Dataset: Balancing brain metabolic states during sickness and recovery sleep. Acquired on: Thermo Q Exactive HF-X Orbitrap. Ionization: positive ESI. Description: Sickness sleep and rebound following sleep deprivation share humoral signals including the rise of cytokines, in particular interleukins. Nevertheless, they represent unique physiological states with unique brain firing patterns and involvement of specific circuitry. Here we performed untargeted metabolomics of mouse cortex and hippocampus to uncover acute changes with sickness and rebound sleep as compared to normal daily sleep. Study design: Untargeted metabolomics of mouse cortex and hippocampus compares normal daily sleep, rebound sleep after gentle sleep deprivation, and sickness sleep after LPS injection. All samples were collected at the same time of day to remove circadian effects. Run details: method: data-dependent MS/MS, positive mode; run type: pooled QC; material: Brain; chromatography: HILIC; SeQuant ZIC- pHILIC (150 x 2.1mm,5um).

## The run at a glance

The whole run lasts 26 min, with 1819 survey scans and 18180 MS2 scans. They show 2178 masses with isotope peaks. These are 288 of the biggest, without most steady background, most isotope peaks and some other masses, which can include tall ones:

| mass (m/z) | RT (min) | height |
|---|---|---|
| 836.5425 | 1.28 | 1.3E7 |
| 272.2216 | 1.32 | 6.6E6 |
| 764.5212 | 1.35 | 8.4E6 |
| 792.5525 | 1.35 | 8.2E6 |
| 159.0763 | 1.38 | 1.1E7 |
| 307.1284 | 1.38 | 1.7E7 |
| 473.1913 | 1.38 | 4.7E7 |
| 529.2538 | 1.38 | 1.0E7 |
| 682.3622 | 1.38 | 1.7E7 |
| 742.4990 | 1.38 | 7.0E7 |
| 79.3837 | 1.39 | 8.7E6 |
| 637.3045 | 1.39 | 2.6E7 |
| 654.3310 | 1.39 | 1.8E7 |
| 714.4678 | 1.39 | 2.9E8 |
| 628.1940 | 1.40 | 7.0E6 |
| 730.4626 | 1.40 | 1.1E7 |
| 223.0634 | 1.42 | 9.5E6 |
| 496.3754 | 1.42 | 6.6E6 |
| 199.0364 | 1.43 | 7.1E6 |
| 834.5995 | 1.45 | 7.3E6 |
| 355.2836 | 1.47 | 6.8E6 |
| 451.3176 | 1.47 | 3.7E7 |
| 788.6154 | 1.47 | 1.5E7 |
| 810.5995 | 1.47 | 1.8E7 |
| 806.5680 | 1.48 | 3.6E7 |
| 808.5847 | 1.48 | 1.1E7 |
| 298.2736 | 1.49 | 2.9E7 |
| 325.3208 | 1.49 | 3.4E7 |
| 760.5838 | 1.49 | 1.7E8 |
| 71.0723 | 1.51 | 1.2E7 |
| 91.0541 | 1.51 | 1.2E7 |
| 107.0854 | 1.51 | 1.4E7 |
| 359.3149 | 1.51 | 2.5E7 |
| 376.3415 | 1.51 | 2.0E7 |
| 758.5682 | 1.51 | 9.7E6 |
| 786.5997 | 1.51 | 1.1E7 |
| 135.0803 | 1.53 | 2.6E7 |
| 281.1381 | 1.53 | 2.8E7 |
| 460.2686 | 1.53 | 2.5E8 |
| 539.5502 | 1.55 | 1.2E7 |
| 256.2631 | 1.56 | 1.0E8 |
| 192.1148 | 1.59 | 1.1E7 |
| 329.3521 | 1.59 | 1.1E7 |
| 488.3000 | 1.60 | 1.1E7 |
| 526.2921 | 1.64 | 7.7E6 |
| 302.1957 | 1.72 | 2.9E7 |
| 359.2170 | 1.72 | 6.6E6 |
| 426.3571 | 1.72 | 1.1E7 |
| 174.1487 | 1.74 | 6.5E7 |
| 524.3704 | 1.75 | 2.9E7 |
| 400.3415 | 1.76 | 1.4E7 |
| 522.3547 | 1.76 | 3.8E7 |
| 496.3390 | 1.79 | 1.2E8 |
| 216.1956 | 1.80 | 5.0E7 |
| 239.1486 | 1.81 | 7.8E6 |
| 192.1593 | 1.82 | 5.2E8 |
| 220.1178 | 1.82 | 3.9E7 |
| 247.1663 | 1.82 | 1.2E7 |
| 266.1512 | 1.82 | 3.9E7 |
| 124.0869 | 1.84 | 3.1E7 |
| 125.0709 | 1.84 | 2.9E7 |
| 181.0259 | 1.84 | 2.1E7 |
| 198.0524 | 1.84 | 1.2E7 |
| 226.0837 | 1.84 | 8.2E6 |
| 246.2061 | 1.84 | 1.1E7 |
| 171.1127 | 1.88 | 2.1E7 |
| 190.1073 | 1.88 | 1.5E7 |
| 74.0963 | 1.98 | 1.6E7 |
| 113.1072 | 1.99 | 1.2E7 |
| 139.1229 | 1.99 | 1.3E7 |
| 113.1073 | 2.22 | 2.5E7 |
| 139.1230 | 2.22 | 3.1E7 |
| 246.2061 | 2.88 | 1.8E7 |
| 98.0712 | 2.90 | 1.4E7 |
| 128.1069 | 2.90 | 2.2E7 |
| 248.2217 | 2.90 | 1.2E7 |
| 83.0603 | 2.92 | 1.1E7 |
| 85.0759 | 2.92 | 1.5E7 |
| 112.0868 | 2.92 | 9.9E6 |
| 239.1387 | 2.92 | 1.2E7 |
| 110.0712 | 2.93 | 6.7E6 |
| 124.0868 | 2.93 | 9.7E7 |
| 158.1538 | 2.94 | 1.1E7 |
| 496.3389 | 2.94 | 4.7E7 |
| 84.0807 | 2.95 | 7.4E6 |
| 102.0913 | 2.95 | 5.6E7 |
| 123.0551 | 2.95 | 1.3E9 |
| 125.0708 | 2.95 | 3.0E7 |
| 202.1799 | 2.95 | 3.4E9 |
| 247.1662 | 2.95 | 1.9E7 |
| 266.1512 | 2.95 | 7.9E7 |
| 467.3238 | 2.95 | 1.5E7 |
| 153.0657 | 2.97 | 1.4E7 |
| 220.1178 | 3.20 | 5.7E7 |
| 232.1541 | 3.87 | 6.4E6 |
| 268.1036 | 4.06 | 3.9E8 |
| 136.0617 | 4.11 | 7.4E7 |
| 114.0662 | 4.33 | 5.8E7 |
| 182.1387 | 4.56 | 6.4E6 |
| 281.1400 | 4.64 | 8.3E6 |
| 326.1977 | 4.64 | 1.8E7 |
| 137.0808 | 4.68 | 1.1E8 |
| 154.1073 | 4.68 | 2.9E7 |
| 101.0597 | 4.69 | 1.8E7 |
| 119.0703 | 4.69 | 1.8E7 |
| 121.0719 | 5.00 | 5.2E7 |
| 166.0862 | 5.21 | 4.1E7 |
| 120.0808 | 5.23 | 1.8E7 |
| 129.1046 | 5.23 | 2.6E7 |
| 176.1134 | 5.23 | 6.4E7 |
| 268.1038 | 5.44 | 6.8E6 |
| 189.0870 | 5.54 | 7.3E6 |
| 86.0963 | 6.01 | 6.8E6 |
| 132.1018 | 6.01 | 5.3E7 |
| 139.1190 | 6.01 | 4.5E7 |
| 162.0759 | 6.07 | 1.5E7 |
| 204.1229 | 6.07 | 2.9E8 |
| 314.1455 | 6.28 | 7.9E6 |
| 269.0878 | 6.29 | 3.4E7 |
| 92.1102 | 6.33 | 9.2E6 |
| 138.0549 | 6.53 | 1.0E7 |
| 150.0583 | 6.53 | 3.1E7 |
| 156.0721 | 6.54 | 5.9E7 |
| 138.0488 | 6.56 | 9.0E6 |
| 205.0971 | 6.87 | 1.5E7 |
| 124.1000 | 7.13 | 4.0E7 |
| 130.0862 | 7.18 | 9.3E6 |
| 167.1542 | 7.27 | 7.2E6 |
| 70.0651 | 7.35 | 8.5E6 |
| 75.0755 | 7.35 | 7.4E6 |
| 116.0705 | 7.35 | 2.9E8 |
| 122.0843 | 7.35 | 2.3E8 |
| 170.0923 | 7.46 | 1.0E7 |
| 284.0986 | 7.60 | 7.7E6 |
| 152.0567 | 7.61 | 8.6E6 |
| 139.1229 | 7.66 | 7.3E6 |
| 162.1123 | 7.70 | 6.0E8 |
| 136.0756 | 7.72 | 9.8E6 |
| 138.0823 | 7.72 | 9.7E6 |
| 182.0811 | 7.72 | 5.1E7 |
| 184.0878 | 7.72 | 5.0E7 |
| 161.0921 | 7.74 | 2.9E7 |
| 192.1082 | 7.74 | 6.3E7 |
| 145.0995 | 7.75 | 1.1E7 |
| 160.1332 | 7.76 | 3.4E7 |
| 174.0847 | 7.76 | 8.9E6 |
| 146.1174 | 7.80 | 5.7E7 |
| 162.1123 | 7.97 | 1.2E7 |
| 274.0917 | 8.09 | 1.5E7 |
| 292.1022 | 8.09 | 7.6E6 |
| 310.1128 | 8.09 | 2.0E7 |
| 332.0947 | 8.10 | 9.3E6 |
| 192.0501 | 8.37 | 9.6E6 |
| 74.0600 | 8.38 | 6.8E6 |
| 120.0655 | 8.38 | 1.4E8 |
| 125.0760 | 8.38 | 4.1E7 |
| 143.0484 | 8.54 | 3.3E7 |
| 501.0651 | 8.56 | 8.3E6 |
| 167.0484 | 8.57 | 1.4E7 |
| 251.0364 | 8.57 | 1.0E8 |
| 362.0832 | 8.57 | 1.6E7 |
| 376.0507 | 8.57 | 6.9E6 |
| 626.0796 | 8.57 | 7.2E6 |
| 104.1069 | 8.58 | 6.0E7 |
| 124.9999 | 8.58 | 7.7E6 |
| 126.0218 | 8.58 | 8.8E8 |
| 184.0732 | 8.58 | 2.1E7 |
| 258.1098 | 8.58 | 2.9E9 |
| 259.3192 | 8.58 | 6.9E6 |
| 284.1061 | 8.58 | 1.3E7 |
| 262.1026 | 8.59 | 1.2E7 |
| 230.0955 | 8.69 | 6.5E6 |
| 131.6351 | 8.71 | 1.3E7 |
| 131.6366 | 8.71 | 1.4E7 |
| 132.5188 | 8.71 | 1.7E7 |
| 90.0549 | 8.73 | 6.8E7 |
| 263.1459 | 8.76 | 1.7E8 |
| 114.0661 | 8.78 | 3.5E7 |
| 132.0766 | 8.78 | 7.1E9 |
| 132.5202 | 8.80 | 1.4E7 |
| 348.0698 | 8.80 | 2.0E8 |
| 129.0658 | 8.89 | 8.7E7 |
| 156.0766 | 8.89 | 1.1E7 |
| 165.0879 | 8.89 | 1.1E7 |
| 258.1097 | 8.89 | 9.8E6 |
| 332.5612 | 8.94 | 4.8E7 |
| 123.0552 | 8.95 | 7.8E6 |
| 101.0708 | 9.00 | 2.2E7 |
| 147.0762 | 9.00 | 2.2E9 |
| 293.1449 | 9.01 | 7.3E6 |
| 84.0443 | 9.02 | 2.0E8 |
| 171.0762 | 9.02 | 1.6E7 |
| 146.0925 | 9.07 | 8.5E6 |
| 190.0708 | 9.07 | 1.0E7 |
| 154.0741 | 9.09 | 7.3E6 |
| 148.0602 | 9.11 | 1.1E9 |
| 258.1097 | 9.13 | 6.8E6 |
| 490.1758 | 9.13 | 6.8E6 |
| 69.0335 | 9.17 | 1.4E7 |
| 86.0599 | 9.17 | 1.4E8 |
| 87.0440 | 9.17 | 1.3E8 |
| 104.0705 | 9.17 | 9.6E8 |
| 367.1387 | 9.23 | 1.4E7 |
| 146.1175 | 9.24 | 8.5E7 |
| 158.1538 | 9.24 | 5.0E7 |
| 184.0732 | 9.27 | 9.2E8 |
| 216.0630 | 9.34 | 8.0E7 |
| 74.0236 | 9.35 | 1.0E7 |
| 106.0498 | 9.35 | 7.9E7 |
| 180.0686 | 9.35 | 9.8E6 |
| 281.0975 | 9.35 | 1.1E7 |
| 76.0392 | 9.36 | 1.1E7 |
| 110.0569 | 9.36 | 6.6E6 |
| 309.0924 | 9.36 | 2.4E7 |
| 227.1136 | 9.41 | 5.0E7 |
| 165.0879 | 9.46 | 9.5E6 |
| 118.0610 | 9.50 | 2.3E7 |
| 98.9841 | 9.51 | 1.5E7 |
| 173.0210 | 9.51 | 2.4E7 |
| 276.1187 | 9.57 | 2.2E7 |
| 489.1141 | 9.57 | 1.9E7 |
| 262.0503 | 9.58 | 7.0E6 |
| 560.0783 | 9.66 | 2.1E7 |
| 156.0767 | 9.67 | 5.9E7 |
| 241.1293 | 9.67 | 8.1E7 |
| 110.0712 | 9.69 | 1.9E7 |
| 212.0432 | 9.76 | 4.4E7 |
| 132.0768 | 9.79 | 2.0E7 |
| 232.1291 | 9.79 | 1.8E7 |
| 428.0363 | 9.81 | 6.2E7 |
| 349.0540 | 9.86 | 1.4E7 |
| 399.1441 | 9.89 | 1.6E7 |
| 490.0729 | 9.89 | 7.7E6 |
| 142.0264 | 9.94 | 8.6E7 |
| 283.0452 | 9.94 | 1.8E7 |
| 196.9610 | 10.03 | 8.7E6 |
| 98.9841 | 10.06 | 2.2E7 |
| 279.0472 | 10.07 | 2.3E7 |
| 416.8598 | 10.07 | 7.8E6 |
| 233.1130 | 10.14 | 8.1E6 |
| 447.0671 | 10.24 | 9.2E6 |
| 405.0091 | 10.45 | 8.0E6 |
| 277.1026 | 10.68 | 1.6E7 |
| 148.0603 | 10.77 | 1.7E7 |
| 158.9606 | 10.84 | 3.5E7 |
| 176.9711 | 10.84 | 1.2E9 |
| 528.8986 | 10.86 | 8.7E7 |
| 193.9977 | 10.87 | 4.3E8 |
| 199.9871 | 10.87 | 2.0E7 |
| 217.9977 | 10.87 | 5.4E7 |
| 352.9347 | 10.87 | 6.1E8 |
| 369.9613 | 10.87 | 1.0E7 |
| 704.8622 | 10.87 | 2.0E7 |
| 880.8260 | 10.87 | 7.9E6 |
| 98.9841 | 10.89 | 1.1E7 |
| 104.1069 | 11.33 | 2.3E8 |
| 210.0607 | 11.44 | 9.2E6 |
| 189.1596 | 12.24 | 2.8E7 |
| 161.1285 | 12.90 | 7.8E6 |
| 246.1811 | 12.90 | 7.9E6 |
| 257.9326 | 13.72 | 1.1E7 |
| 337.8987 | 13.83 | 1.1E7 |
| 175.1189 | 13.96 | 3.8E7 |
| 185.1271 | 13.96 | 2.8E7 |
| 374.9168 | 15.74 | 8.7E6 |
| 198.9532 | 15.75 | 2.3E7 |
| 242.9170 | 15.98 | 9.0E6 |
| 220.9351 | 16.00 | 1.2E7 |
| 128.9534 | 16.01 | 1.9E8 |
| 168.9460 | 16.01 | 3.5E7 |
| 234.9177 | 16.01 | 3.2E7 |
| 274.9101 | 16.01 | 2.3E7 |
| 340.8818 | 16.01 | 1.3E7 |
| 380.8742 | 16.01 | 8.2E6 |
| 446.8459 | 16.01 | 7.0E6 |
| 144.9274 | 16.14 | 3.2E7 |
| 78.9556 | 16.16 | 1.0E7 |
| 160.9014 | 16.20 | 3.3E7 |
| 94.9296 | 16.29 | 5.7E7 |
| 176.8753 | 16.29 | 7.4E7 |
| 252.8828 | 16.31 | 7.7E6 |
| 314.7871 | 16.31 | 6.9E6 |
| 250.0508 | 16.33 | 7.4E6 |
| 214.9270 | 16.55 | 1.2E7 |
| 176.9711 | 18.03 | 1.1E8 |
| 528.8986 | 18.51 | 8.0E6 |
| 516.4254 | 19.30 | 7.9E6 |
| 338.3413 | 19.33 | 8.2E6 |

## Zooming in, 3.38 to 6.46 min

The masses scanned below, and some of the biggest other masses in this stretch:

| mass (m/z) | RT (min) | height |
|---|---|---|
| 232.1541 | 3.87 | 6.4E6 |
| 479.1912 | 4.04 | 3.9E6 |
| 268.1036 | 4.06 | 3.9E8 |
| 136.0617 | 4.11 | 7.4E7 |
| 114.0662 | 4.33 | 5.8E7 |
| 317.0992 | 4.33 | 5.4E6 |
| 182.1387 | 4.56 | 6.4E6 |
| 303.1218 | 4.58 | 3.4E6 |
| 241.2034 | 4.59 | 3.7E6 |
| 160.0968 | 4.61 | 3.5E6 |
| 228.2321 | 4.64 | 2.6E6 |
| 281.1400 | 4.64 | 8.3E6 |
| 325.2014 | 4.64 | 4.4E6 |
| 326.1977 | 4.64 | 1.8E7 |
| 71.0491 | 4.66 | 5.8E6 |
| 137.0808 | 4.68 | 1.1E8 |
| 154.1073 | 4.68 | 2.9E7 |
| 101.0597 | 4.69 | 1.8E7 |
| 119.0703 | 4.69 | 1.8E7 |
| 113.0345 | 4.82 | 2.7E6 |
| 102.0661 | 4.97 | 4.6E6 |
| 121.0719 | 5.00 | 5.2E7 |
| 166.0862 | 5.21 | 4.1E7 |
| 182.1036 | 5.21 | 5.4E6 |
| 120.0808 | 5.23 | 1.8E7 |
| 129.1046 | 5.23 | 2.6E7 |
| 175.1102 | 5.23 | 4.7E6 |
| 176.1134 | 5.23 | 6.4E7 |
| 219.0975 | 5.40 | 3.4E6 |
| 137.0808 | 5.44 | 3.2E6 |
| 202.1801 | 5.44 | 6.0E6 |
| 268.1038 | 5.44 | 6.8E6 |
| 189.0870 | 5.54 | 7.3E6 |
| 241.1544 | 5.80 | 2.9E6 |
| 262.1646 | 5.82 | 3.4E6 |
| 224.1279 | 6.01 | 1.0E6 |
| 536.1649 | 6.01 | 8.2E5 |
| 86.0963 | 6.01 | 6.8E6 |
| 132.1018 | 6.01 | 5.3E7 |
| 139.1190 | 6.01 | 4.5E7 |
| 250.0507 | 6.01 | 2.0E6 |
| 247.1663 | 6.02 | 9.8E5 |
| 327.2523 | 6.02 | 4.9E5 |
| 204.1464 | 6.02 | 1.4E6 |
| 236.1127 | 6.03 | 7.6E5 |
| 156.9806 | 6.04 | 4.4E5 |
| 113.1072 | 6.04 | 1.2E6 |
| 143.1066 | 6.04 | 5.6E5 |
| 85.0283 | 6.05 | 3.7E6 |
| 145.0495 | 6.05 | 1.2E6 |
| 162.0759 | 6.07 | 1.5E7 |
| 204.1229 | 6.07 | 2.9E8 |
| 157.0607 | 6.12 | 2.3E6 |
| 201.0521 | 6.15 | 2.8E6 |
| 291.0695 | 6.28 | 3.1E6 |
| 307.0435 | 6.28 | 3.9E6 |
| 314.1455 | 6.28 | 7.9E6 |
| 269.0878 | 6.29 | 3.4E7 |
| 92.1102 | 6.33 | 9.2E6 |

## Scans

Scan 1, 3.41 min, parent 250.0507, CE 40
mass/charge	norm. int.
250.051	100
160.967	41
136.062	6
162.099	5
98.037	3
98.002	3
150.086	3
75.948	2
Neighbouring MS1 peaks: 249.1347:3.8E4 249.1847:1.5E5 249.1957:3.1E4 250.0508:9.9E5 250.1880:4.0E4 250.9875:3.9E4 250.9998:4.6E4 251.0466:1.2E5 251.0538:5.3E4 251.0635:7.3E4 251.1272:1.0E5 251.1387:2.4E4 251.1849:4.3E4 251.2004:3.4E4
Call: [M+K]+ of C7H17NO4S; best candidate, uncertain: C[N+](C)(CCO)CCCS(=O)(=O)[O-]. Another ion of the same compound would help confirm this. Estimated probability 0.50.
Fragment ions:
- 98.037 C3H9KN+
- 160.967 C3H6KO3S+ (loss of C4H11NO)
- 250.051 C7H17KNO4S+ (precursor)

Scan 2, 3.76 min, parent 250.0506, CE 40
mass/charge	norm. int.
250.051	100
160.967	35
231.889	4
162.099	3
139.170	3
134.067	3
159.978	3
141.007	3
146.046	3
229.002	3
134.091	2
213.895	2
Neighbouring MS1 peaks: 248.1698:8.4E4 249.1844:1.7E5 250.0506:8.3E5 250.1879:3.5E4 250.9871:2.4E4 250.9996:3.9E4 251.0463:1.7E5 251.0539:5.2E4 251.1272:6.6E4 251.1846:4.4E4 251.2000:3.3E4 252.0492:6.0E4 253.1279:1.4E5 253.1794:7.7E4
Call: Ion formula C7H17KNO4S+; adduct and structure open. Another ion of the same compound would help confirm this. Estimated probability 0.94.
Fragment ions:
- 160.967 C3H6KO3S+ (loss of C4H11NO)
- 250.051 C7H17KNO4S+ (precursor)

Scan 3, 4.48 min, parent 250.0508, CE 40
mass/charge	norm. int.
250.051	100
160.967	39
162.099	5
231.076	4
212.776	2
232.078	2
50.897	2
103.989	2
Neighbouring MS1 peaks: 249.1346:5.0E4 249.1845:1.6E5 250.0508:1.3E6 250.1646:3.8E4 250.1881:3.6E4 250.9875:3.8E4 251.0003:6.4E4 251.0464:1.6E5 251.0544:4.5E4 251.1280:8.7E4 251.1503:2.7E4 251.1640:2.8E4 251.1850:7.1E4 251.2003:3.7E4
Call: Formula candidates: C9H14Cl2N3O+, score 0.10. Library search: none.

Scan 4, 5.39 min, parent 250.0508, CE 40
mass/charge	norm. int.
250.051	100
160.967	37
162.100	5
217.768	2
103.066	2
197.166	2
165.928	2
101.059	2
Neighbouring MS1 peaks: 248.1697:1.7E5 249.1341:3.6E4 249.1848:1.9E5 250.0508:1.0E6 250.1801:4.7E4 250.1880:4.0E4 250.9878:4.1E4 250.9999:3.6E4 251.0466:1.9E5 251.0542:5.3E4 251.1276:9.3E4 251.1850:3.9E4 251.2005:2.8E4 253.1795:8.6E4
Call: [M+K]+ of C7H17NO4S; best candidate, uncertain: C[N+](C)(CCO)CCCS(=O)(=O)[O-]. Another ion of the same compound would help confirm this. Estimated probability 0.50.
Fragment ions:
- 101.059 C5H9O2+
- 160.967 C3H6KO3S+ (loss of C4H11NO)
- 250.051 C7H17KNO4S+ (precursor)

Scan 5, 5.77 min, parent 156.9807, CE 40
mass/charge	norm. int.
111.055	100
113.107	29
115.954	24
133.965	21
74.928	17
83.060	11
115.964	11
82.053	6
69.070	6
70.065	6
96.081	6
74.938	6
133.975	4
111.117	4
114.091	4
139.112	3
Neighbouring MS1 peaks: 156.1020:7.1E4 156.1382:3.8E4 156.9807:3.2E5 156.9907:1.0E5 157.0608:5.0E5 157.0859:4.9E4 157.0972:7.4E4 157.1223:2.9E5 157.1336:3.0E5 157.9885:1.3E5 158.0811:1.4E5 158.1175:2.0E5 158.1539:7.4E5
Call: Formula: undetermined. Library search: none. The spectrum may be mixed.

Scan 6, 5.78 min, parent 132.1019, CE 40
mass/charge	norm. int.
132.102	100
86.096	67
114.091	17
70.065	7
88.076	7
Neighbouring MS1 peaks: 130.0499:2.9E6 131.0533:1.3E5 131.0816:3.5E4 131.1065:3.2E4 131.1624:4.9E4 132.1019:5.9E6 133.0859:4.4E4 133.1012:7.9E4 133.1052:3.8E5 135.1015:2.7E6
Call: C6H14NO2+; most likely C6H13NO2 as [M+H]+. No structure assigned. Estimated probability 0.78.
Fragment ions:
- 70.065 C4H8N+ (loss of C2H6O2)
- 86.096 C5H12N+ (loss of CH2O2)
- 88.076 C4H10NO+ (loss of C2H4O)
- 114.091 C6H12NO+ (loss of H2O)
- 132.102 C6H14NO2+ (precursor)
Candidates for C6H13NO2 [M+H]+, with the chance of each:
- Isoleucine, CCC(C)C(N)C(=O)O 0.11
- none of these 0.89

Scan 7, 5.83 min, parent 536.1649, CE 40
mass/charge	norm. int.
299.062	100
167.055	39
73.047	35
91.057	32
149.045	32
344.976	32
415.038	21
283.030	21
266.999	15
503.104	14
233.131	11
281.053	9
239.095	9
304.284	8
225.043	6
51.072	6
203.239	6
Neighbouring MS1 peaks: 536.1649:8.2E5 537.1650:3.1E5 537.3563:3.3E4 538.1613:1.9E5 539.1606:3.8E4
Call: Likely siloxane background ion. Estimated probability 0.95.

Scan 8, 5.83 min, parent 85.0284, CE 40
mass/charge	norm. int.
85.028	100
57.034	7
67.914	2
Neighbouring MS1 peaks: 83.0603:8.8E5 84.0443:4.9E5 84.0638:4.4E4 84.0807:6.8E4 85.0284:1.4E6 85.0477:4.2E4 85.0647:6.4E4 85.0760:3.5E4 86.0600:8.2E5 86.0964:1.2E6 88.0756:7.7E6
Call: Ion formula C4H5O2+; adduct and structure open. This scan alone may not settle the call. Estimated probability 0.98.
Fragment ions:
- 57.034 C3H5O+ (loss of CO)
- 85.028 C4H5O2+ (precursor)
Candidates for C4H4O2 [M+H]+, with the chance of each:
- 2(5H)-Furanone, O=C1C=CCO1 0.08
- 3-methylcyclopropane-1,2-dione, CC1C(=O)C1=O 0.05
- none of these 0.87

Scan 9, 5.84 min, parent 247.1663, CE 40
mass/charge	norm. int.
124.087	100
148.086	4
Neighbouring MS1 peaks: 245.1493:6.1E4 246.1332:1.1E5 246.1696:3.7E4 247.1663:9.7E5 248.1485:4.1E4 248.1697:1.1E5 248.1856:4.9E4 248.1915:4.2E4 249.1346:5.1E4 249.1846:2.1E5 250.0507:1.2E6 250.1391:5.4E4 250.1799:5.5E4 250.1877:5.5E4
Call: Best ion formula, uncertain: C12H19N6+. Estimated probability 0.74.
Fragment ions:
- 124.087 C6H10N3+

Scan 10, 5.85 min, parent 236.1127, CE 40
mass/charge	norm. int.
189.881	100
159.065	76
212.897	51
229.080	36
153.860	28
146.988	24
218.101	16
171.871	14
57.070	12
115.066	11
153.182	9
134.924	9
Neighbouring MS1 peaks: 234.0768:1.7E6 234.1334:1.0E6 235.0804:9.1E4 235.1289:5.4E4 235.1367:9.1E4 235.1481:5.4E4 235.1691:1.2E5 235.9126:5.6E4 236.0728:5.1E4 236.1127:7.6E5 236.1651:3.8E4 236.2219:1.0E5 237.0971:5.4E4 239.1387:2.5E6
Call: Ion formula C9H18NO6+; adduct and structure open. Much of the strong signal is not assigned to this ion.

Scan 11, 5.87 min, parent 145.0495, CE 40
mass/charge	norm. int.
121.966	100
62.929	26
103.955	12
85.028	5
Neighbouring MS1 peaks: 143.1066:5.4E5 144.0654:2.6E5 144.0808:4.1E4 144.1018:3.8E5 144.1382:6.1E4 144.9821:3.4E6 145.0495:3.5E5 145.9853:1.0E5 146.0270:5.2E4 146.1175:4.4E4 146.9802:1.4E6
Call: Best ion formula, uncertain: C6H9O4+. Much of the strong signal is not assigned to this ion. The spectrum may be mixed.

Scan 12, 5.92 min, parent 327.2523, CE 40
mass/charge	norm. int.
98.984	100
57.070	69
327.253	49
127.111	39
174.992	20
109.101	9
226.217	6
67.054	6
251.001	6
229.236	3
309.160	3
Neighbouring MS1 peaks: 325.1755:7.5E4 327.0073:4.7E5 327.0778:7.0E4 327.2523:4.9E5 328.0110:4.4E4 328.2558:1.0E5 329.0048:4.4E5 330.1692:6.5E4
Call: Ion formula C19H35O4+; adduct and structure open. Possibly formed in the source. The spectrum may be mixed.

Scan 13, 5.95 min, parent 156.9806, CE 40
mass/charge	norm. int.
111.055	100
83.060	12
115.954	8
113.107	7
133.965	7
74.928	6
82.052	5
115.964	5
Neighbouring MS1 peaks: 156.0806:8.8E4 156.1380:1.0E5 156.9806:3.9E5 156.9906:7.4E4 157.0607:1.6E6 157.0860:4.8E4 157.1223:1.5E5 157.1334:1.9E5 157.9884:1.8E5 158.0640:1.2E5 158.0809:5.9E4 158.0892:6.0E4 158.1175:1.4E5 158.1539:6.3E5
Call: Formula: undetermined. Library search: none. The spectrum may be mixed.

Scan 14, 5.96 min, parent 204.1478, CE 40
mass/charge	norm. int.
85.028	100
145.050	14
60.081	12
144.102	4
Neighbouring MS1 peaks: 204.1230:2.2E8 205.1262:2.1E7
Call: Low-mass fragments fit 60.081 C3H10N+. Formula: undetermined. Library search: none. The spectrum may be mixed.

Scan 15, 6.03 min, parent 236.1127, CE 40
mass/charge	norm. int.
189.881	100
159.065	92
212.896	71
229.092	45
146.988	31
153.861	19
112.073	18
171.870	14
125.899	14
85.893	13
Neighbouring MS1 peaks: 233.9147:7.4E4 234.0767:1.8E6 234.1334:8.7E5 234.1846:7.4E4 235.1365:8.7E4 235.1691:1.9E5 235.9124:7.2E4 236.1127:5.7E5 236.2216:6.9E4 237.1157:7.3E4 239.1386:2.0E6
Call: Ion formula C9H18NO6+; adduct and structure open. Much of the strong signal is not assigned to this ion.

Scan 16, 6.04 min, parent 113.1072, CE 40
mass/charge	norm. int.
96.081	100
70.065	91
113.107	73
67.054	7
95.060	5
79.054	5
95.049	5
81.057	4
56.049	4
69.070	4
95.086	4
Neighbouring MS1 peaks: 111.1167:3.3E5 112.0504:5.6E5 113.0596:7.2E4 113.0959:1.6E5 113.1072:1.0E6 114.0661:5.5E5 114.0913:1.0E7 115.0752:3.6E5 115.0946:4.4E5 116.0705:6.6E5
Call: Ion formula C6H13N2+; adduct and structure open. Estimated probability 1.00.
Fragment ions:
- 56.049 C3H6N+ (loss of C3H7N)
- 67.054 C5H7+ (loss of CH6N2)
- 70.065 C4H8N+ (loss of C2H5N)
- 96.081 C6H10N+ (loss of NH3)
- 113.107 C6H13N2+ (precursor)

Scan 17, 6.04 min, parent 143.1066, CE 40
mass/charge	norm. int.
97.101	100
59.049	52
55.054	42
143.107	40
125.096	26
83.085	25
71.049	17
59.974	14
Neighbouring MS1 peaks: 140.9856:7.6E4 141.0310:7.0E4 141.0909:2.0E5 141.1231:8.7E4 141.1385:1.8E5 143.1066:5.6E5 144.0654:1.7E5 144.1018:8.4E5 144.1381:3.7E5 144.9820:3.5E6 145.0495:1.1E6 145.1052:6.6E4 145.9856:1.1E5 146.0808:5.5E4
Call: C8H15O2+; most likely C8H14O2 as [M+H]+. No structure assigned. Estimated probability 0.73.
Fragment ions:
- 55.054 C4H7+ (loss of C4H8O2)
- 59.049 C3H7O+ (loss of C5H8O)
- 71.049 C4H7O+ (loss of C4H8O)
- 83.085 C6H11+ (loss of C2H4O2)
- 97.101 C7H13+ (loss of CH2O2)
- 125.096 C8H13O+ (loss of H2O)
- 143.107 C8H15O2+ (precursor)

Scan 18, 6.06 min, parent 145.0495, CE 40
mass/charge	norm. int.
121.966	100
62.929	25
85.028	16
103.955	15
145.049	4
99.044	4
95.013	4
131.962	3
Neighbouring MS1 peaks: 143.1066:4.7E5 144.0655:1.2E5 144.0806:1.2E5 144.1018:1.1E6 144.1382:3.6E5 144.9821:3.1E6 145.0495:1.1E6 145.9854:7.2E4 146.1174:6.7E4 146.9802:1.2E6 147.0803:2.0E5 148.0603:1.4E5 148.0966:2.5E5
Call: Best ion formula, uncertain: C6H9O4+. Much of the strong signal is not assigned to this ion. The spectrum may be mixed.

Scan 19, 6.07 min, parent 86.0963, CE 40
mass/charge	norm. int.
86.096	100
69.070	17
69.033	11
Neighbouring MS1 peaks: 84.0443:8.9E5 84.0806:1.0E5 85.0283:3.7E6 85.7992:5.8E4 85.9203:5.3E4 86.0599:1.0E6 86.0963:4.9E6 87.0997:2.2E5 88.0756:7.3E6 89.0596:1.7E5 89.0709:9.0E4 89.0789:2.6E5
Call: This mass peaks at the same time as that of scan 6, whose fragments include this mass, so it may be a piece broken off in the ion source. Going by this scan only: Ion formula C5H12N+; adduct and structure open. Estimated probability 0.97.
Fragment ions:
- 69.070 C5H9+ (loss of NH3)
- 86.096 C5H12N+ (precursor)

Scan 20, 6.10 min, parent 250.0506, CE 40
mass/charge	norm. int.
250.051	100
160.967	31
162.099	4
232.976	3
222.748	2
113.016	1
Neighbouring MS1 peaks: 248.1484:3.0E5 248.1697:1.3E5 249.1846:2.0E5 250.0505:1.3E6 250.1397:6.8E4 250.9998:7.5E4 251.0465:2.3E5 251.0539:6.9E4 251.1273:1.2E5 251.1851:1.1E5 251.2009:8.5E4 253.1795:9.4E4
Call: Ion formula C7H17KNO4S+; adduct and structure open. Another ion of the same compound would help confirm this. Estimated probability 0.93.
Fragment ions:
- 160.967 C3H6KO3S+ (loss of C4H11NO)
- 250.051 C7H17KNO4S+ (precursor)

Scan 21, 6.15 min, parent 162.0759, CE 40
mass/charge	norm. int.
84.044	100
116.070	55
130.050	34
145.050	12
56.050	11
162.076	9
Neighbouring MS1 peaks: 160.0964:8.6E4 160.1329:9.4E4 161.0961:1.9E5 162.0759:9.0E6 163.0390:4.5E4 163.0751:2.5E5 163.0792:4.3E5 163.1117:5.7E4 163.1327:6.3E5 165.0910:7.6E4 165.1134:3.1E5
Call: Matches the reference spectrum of Glutamic acid gamma methyl ester. Formula C6H11NO4, ion [M+H]+, structure COC(=O)CCC(N)C(=O)O.
Fragment ions:
- 56.050 C3H6N+
- 84.044 C4H6NO+ (loss of C2H6O3)
- 116.070 C5H10NO2+ (loss of CH2O2)
- 130.050 C5H8NO3+ (loss of CH4O)
- 145.050 C6H9O4+ (loss of NH3)
- 162.076 C6H12NO4+ (precursor)

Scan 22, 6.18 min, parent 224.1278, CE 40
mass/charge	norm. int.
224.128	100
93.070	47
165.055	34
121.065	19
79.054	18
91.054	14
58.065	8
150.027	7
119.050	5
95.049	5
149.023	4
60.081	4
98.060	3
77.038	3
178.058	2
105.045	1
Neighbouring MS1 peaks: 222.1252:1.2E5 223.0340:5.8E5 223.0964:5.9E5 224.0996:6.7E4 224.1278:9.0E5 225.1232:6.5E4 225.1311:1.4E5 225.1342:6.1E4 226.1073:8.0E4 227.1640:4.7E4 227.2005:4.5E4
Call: Ion formula C12H18NO3+; adduct and structure open. Estimated probability 1.00.
Fragment ions:
- 58.065 C3H8N+
- 60.081 C3H10N+
- 77.038 C6H5+
- 79.054 C6H7+
- 91.054 C7H7+
- 93.070 C7H9+
- 95.049 C6H7O+
- 98.060 C5H8NO+
- 119.050 C8H7O+
- 121.065 C8H9O+
- 165.055 C9H9O3+ (loss of C3H9N)
- 224.128 C12H18NO3+ (precursor)
Candidates for C12H18NO3 [M]+, with the chance of each:
- tyrosine betaine, C[N+](C)(C)C(Cc1ccc(O)cc1)C(=O)O 0.10
- C[N+](C)(C)CC(OC(=O)O)c1ccccc1 (in silico) 0.05
- none of these 0.85

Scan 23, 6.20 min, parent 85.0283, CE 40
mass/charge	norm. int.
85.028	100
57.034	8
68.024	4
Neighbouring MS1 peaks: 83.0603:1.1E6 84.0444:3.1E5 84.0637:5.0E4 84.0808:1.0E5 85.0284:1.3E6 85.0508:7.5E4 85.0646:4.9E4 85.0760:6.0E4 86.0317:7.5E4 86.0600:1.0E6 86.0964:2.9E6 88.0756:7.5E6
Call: Ion formula C4H5O2+; adduct and structure open. Estimated probability 1.00.
Fragment ions:
- 57.034 C3H5O+ (loss of CO)
- 85.028 C4H5O2+ (precursor)
Candidates for C4H4O2 [M+H]+, with the chance of each:
- 2(5H)-Furanone, O=C1C=CCO1 0.05
- 3-methylcyclopropane-1,2-dione, CC1C(=O)C1=O 0.05
- none of these 0.90

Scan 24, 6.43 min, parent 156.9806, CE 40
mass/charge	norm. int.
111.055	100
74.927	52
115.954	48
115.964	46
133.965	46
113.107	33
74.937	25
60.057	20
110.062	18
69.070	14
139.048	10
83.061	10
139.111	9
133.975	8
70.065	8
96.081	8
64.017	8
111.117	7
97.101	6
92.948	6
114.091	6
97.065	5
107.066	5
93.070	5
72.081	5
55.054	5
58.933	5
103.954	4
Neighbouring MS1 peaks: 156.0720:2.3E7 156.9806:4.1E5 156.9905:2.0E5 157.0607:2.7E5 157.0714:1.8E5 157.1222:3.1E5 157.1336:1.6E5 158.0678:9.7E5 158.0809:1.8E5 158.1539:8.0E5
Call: Formula: undetermined. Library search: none. The spectrum may be mixed.

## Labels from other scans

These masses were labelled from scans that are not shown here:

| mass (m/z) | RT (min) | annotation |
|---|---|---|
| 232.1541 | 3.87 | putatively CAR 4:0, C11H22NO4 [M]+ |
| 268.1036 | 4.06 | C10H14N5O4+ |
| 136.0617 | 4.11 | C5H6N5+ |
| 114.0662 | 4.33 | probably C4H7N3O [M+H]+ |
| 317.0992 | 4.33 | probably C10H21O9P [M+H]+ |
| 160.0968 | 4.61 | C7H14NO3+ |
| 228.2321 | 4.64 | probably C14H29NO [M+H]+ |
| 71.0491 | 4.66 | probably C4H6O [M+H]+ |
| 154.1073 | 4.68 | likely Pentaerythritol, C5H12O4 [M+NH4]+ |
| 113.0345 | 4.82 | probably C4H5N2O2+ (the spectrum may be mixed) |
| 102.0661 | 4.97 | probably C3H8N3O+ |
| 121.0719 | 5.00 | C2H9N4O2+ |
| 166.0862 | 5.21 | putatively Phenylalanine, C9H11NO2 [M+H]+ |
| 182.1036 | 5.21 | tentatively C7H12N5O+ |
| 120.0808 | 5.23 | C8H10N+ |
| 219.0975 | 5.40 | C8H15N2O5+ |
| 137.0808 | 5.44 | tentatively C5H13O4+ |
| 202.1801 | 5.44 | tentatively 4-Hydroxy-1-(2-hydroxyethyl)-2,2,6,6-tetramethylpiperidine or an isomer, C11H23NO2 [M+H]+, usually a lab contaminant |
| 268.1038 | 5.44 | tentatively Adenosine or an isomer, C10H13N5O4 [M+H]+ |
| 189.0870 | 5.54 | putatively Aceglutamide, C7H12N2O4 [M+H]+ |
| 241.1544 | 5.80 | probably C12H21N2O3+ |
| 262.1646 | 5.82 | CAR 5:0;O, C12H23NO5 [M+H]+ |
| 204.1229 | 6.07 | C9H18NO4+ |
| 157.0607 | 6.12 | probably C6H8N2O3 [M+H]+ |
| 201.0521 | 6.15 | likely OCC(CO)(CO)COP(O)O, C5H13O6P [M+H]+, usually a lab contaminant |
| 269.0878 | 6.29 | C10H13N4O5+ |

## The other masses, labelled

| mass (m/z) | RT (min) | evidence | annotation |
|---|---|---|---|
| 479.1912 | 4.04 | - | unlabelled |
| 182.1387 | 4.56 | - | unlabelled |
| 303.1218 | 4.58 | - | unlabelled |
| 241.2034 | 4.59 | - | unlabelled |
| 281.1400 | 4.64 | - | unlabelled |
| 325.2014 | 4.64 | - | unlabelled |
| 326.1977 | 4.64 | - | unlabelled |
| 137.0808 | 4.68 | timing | probably [M+H]+ of the molecule that gives 154.1073 (likely Pentaerythritol) |
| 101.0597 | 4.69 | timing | probably [M+H-2H2O]+ of the molecule that gives 154.1073 (likely Pentaerythritol) |
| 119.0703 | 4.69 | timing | probably [M+H-H2O]+ of the molecule that gives 154.1073 (likely Pentaerythritol) |
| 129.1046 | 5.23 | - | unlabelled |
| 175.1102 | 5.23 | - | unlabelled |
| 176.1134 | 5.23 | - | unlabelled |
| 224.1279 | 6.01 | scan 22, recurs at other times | C12H18NO3+ (perhaps background, or a peak's tail) |
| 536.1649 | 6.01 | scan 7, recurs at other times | probably a siloxane background ion (perhaps background, or a peak's tail) |
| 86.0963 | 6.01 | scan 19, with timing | C5H12N+, probably an in-source fragment of the molecule that gives 132.1018 (C6H13NO2) |
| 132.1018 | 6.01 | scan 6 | probably C6H13NO2 [M+H]+ |
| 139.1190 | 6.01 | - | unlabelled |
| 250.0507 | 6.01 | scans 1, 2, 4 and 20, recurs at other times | tentatively C[N+](C)(CCO)CCCS(=O)(=O)[O-], C7H17NO4S [M+K]+, usually a lab contaminant (perhaps background, or a peak's tail) |
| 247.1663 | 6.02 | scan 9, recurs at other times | tentatively C12H19N6+ (perhaps background, or a peak's tail) |
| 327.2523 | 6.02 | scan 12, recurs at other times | probably C19H35O4+ (the spectrum may be mixed) (perhaps background, or a peak's tail) |
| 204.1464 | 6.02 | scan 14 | unlabelled |
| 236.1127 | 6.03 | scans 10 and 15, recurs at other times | probably C9H18NO6+ (the spectrum may be mixed) (perhaps background, or a peak's tail) |
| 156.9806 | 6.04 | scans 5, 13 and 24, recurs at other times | unlabelled (perhaps background, or a peak's tail) |
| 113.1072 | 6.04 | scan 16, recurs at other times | C6H13N2+ (perhaps background, or a peak's tail) |
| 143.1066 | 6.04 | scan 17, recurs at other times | probably C8H14O2 [M+H]+ (perhaps background, or a peak's tail) |
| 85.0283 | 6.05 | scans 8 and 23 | probably C4H5O2+ |
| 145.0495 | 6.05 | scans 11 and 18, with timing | probably [M+H-NH3]+ of the molecule that gives 162.0759 (putatively Glutamic acid gamma methyl ester) |
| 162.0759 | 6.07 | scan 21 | putatively Glutamic acid gamma methyl ester, C6H11NO4 [M+H]+ |
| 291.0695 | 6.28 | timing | probably [M+Na]+ of the molecule that gives 269.0878 (C10H12N4O5) |
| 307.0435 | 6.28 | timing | probably [M+K]+ of the molecule that gives 269.0878 (C10H12N4O5) |
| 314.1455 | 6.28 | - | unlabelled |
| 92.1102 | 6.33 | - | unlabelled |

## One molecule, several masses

- At 4.68 min, 4 masses probably come from one molecule, likely Pentaerythritol (C5H12O4): 154.1073 [M+NH4]+, 137.0808 [M+H]+, 119.0703 [M+H-H2O]+ and 101.0597 [M+H-2H2O]+.
- At 6.01 min, 2 masses probably come from one molecule, C6H13NO2: 132.1018 [M+H]+ and 86.0963 fragment.
- At 6.07 min, 2 masses probably come from one molecule, putatively Glutamic acid gamma methyl ester (C6H11NO4): 162.0759 [M+H]+ and 145.0495 [M+H-NH3]+.
- At 6.29 min, 3 masses probably come from one molecule, C10H12N4O5: 269.0878 [M+H]+, 291.0695 [M+Na]+ and 307.0435 [M+K]+.